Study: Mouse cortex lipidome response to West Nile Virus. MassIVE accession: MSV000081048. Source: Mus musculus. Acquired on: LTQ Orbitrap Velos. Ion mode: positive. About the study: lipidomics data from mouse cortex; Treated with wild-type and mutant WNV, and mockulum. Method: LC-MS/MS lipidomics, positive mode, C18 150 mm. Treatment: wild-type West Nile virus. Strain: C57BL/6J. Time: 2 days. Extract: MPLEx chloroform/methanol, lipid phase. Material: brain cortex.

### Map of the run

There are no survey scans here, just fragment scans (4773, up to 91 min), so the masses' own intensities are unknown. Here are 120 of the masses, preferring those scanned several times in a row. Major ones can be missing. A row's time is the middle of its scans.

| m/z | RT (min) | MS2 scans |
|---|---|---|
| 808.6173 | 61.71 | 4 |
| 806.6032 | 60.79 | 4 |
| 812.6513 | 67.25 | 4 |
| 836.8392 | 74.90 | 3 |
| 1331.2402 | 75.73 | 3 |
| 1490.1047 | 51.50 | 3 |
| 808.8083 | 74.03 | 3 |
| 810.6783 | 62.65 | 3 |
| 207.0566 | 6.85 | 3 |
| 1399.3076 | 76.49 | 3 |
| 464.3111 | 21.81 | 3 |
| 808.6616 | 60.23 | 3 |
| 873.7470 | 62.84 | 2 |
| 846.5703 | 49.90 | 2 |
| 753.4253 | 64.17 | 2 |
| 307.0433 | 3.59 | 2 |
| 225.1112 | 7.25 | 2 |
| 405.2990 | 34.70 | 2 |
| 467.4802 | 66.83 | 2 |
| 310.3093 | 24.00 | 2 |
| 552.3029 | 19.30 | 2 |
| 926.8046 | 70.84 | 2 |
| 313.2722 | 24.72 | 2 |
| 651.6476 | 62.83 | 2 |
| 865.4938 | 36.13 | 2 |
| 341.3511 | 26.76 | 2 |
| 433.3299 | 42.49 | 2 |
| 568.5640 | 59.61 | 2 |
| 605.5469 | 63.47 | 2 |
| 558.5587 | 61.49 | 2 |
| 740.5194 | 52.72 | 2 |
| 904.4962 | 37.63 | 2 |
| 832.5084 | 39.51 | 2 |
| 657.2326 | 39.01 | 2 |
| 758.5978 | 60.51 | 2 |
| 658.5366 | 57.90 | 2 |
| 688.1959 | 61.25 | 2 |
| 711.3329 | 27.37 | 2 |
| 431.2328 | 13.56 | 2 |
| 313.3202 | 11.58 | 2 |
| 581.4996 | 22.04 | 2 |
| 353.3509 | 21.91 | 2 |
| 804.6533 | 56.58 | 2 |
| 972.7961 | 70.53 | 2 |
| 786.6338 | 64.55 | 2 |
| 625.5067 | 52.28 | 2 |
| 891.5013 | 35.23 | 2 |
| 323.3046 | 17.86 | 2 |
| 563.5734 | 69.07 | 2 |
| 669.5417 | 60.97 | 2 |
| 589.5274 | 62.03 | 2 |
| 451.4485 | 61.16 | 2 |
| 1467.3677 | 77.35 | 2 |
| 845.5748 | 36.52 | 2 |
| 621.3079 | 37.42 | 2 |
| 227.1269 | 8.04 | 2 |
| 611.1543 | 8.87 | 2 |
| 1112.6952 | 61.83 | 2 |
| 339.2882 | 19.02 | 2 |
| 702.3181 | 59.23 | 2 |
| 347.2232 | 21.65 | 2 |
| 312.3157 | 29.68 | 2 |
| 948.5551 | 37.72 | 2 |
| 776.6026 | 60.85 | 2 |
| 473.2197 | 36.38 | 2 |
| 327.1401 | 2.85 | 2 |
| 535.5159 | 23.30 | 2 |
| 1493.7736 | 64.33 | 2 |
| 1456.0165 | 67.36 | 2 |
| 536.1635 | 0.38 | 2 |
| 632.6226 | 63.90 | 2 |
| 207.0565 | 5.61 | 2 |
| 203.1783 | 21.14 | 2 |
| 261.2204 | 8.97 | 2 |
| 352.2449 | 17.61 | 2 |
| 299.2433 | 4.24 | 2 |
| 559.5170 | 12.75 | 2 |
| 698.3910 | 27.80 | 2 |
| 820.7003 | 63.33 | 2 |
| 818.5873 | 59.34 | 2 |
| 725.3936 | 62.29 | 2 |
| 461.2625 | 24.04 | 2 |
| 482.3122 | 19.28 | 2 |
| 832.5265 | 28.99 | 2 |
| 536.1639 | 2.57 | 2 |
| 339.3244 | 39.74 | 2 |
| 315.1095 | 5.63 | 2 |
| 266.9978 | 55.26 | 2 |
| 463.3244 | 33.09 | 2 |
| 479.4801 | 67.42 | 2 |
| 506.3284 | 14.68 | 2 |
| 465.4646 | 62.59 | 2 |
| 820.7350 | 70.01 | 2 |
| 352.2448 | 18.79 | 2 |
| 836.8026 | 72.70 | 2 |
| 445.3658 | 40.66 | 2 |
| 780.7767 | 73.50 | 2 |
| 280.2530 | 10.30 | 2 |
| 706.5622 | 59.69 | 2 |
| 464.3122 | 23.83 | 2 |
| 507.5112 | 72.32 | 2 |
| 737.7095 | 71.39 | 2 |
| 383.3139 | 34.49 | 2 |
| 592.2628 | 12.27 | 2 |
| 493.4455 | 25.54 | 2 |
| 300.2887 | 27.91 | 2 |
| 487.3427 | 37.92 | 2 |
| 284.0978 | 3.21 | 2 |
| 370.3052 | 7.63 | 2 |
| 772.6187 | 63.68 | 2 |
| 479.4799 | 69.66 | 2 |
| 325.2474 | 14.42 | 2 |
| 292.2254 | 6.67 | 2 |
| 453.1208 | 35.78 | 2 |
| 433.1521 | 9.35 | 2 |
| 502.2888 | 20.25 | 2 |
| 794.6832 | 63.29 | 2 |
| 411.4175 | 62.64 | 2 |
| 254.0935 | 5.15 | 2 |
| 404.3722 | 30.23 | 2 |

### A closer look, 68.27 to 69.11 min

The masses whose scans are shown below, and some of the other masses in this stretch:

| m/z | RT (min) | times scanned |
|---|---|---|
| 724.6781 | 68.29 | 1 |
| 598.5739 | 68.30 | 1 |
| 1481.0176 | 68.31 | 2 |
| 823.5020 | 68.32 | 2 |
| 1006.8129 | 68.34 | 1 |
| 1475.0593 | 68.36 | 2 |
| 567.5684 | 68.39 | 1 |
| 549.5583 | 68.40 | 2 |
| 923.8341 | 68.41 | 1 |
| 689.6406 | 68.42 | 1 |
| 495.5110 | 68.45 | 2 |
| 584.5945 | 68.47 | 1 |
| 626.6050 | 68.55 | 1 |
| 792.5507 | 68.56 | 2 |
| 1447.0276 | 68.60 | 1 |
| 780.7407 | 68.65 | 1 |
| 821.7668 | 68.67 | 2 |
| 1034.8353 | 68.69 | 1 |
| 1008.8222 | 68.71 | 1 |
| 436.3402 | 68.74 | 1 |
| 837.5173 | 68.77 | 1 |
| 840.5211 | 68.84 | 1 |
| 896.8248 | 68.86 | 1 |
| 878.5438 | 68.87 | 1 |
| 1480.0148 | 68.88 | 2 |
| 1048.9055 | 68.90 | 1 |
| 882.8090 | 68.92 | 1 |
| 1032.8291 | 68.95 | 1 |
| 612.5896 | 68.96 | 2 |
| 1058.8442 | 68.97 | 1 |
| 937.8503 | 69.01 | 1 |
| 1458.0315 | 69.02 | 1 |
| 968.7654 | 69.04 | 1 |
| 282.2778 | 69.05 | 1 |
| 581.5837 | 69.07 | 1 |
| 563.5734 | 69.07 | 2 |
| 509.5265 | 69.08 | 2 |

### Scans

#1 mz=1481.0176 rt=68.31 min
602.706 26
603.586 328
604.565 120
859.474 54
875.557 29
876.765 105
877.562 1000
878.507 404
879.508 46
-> Tentative composition C81H150NaO17P2+. The selected precursor is its M+1 isotope peak.

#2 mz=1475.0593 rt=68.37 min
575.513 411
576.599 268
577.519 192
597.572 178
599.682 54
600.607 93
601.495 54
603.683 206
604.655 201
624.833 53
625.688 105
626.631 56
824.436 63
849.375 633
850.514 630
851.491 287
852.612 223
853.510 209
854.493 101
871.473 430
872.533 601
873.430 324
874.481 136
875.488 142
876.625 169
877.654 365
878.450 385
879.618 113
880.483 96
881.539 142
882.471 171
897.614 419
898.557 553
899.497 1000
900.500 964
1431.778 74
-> Tentative composition C81H154NO17P2+. This scan alone may not settle the call. Some main peaks are unassigned, so the spectrum may be mixed.

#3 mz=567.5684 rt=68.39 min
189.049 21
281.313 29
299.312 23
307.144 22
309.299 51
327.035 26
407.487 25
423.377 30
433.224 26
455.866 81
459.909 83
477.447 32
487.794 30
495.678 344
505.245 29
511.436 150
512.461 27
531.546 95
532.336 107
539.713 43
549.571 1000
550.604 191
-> Tentative composition C37H75O3+. This scan alone may not settle the call.

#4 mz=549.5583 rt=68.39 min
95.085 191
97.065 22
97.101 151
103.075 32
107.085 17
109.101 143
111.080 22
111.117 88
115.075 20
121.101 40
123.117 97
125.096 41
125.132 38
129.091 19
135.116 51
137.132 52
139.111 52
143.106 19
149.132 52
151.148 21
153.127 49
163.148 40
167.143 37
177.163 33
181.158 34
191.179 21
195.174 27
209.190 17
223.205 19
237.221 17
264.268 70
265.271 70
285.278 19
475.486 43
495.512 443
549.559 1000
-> Tentative composition C37H73O2+. This ion alone may not settle the call. Estimated probability 0.70.
Peaks:
- 95.085: C7H11+
- 97.065: C6H9O+
- 97.101: C7H13+
- 103.075: C5H11O2+
- 109.101: C8H13+
- 111.080: C7H11O+
- 111.117: C8H15+
- 115.075: C6H11O2+
- 121.101: C9H13+
- 123.117: C9H15+
- 125.096: C8H13O+
- 125.132: C9H17+
- 129.091: C7H13O2+
- 135.116: C10H15+
- 137.132: C10H17+
- 139.111: C9H15O+
- 143.106: C8H15O2+
- 149.132: C11H17+
- 151.148: C11H19+
- 153.127: C10H17O+
- 163.148: C12H19+
- 167.143: C11H19O+
- 177.163: C13H21+
- 181.158: C12H21O+
- 191.179: C14H23+
- 195.174: C13H23O+
- 223.205: C15H27O+
- 285.278: C18H37O2+
- 475.486: C33H63O+
- 495.512: C33H67O2+
- 549.559: C37H73O2+ precursor

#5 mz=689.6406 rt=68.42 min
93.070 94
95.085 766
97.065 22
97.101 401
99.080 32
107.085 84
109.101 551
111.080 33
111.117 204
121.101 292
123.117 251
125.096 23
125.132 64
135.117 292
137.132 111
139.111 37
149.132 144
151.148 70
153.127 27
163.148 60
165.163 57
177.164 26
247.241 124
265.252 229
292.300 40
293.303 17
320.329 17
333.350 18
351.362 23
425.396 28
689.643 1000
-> Tentative composition C45H85O4+.
Peaks:
- 93.070: C7H9+
- 95.085: C7H11+
- 97.101: C7H13+
- 99.080: C6H11O+
- 107.085: C8H11+
- 109.101: C8H13+
- 111.080: C7H11O+
- 111.117: C8H15+
- 121.101: C9H13+
- 123.117: C9H15+
- 125.132: C9H17+
- 135.117: C10H15+
- 137.132: C10H17+
- 139.111: C9H15O+
- 149.132: C11H17+
- 151.148: C11H19+
- 163.148: C12H19+
- 165.163: C12H21+
- 247.241: C18H31+
- 265.252: C18H33O+
- 689.643: C45H85O4+ precursor

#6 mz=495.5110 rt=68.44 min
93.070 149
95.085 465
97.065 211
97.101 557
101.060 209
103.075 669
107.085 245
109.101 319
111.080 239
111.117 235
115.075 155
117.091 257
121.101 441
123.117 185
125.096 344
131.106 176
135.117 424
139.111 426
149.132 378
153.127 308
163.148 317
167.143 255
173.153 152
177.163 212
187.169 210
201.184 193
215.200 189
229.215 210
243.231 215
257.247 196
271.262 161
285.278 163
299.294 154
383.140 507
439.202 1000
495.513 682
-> Tentative composition C33H67O2+. Estimated probability 0.59.
Peaks:
- 93.070: C7H9+
- 95.085: C7H11+
- 97.065: C6H9O+
- 97.101: C7H13+
- 101.060: C5H9O2+
- 103.075: C5H11O2+
- 107.085: C8H11+
- 109.101: C8H13+
- 111.080: C7H11O+
- 111.117: C8H15+
- 115.075: C6H11O2+
- 117.091: C6H13O2+
- 121.101: C9H13+
- 123.117: C9H15+
- 125.096: C8H13O+
- 131.106: C7H15O2+
- 135.117: C10H15+
- 139.111: C9H15O+
- 149.132: C11H17+
- 153.127: C10H17O+
- 163.148: C12H19+
- 167.143: C11H19O+
- 173.153: C10H21O2+
- 177.163: C13H21+
- 187.169: C11H23O2+
- 201.184: C12H25O2+
- 215.200: C13H27O2+
- 229.215: C14H29O2+
- 243.231: C15H31O2+
- 257.247: C16H33O2+
- 271.262: C17H35O2+
- 285.278: C18H37O2+
- 299.294: C19H39O2+
- 495.513: C33H67O2+ precursor

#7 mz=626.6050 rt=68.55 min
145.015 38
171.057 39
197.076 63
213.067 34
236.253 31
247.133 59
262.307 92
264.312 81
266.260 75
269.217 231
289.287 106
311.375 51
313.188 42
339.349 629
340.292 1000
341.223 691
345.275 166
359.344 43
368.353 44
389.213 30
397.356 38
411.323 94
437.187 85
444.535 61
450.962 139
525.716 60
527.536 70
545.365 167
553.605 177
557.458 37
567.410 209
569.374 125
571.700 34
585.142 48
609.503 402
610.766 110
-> Tentative composition C39H80NO4+. This scan alone may not settle the call.

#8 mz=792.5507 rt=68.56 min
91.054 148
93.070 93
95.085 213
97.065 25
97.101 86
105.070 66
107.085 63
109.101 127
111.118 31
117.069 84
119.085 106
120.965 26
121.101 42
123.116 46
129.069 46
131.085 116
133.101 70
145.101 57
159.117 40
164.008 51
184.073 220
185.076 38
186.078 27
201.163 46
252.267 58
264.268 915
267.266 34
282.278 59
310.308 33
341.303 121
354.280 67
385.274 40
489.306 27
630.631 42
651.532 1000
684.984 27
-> The ion is C45H79NO8P+. Estimated probability 1.00. Class: Glycerophospholipids.
Peaks:
- 91.054: C7H7+
- 93.070: C7H9+
- 95.085: C7H11+
- 97.101: C7H13+
- 105.070: C8H9+
- 107.085: C8H11+
- 109.101: C8H13+
- 117.069: C9H9+
- 119.085: C9H11+
- 121.101: C9H13+
- 123.116: C9H15+
- 129.069: C10H9+
- 131.085: C10H11+
- 133.101: C10H13+
- 145.101: C11H13+
- 159.117: C12H15+
- 184.073: C5H15NO4P+
- 201.163: C15H21+
- 252.267: C17H34N+
- 264.268: C18H34N+
- 282.278: C18H36NO+
- 341.303: C21H41O3+
- 354.280: C24H36NO+
- 385.274: C25H37O3+

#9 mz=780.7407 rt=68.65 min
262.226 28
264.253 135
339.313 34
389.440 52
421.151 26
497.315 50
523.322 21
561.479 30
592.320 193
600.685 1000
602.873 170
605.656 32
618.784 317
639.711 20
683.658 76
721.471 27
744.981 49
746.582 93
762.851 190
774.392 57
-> Tentative composition C49H98NO5+.

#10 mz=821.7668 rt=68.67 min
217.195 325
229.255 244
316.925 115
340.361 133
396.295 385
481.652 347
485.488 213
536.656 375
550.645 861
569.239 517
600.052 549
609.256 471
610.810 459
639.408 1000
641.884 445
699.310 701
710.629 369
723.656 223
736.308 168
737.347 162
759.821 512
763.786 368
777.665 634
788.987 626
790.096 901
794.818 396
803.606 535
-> Tentative composition C51H101N2O5+. This ion alone may not settle the call.

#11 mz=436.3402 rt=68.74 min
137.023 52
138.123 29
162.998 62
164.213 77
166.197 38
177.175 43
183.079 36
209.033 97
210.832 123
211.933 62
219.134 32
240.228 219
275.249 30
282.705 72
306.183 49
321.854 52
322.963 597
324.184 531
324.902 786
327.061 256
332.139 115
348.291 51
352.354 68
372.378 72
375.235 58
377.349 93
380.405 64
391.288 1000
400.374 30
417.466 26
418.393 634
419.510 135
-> Tentative composition C26H46NO4+.

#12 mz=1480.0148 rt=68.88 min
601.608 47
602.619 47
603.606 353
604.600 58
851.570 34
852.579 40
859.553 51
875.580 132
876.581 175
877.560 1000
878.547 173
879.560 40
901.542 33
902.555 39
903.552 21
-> Tentative composition C81H150NaO17P2+. This scan alone may not settle the call. Some main peaks are unassigned, so the spectrum may be mixed.

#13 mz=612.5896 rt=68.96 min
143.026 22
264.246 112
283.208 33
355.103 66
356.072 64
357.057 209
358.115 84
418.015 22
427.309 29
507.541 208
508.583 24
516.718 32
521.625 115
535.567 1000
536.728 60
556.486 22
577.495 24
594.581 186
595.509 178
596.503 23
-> The ion is C38H78NO4+. Estimated probability 0.93.
Peaks:
- 594.581: C38H76NO3+

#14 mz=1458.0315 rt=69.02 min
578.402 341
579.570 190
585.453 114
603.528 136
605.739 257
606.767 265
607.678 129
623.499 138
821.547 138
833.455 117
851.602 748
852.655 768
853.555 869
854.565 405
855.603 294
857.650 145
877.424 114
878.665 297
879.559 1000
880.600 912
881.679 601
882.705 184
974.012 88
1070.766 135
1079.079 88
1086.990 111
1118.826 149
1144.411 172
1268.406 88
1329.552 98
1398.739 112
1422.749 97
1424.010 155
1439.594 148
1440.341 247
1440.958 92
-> Tentative composition C81H151O17P2+. This ion alone may not settle the call. Some main peaks are unassigned, so the spectrum may be mixed.

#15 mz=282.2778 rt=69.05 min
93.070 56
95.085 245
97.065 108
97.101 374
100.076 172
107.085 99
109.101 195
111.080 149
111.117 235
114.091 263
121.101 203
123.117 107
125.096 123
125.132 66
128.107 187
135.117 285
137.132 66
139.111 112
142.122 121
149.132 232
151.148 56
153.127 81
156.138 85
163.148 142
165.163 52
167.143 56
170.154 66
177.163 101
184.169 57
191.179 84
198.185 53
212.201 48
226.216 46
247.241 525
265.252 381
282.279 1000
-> A weak lead: FA 18:1 amide, C18H35NO, [M+H]+. Estimated probability 0.53.
Peaks:
- 93.070: C7H9+
- 95.085: C7H11+
- 97.065: C6H9O+
- 97.101: C7H13+
- 100.076: C5H10NO+
- 107.085: C8H11+
- 109.101: C8H13+
- 111.080: C7H11O+
- 111.117: C8H15+
- 114.091: C6H12NO+
- 121.101: C9H13+
- 123.117: C9H15+
- 125.096: C8H13O+
- 125.132: C9H17+
- 128.107: C7H14NO+
- 135.117: C10H15+
- 137.132: C10H17+
- 139.111: C9H15O+
- 142.122: C8H16NO+
- 149.132: C11H17+
- 151.148: C11H19+
- 153.127: C10H17O+
- 156.138: C9H18NO+
- 165.163: C12H21+
- 167.143: C11H19O+
- 170.154: C10H20NO+
- 184.169: C11H22NO+
- 198.185: C12H24NO+
- 212.201: C13H26NO+
- 226.216: C14H28NO+
- 247.241: C18H31+
- 265.252: C18H33O+
- 282.279: C18H36NO+ precursor

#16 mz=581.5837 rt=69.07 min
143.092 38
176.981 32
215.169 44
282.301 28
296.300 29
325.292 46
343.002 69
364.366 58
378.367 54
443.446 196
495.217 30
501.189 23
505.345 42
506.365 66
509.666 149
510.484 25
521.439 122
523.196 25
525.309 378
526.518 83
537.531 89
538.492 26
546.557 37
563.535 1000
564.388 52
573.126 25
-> Tentative composition C38H77O3+. This scan alone may not settle the call.

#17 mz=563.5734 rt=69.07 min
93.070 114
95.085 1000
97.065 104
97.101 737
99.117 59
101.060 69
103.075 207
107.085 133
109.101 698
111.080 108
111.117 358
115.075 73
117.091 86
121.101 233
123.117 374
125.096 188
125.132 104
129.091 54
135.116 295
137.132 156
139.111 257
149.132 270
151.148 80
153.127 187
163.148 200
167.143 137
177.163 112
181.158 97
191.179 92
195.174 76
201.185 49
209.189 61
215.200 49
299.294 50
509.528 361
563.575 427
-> Reads as inorganic or metal-containing ion. This scan alone may not settle the call. Estimated probability 0.78.

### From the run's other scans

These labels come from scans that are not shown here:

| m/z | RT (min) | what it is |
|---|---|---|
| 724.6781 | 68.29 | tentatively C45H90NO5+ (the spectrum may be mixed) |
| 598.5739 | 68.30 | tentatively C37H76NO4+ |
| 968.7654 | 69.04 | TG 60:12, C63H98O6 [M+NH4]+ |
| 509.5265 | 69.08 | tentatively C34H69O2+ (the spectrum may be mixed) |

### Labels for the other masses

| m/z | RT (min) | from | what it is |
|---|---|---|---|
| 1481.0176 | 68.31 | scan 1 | perhaps an isotope peak of C81H150NaO17P2+ |
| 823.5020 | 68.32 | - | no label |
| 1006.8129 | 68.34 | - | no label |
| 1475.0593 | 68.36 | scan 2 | tentatively C81H154NO17P2+ (the spectrum may be mixed) |
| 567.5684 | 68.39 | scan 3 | tentatively C37H75O3+ |
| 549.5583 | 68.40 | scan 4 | tentatively C37H73O2+ |
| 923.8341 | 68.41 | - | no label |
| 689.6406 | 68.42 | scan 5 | tentatively C45H85O4+ |
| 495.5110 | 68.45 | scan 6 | tentatively C33H67O2+ |
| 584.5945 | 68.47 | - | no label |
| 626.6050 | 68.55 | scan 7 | tentatively C39H80NO4+ |
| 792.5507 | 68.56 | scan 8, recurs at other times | C45H79NO8P+ (perhaps background, or a peak's tail) |
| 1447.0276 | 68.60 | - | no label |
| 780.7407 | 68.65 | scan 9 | tentatively C49H98NO5+ |
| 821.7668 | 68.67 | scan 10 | tentatively C51H101N2O5+ |
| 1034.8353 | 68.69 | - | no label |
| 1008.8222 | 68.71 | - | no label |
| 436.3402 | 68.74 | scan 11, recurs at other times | tentatively C26H46NO4+ (perhaps background, or a peak's tail) |
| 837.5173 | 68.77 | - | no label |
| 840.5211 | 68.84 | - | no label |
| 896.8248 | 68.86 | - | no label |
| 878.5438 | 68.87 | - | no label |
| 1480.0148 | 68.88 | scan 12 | tentatively C81H150NaO17P2+ (the spectrum may be mixed) |
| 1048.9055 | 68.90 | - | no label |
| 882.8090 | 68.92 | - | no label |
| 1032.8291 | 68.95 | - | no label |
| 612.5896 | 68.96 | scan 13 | C38H78NO4+ |
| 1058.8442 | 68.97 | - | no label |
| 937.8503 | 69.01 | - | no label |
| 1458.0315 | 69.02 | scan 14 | tentatively C81H151O17P2+ (the spectrum may be mixed) |
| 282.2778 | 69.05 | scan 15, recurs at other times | tentatively FA 18:1 amide, C18H35NO [M+H]+, usually a lab contaminant (perhaps background, or a peak's tail) |
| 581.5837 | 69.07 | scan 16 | tentatively C38H77O3+ |
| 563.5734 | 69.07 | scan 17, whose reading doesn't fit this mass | no label |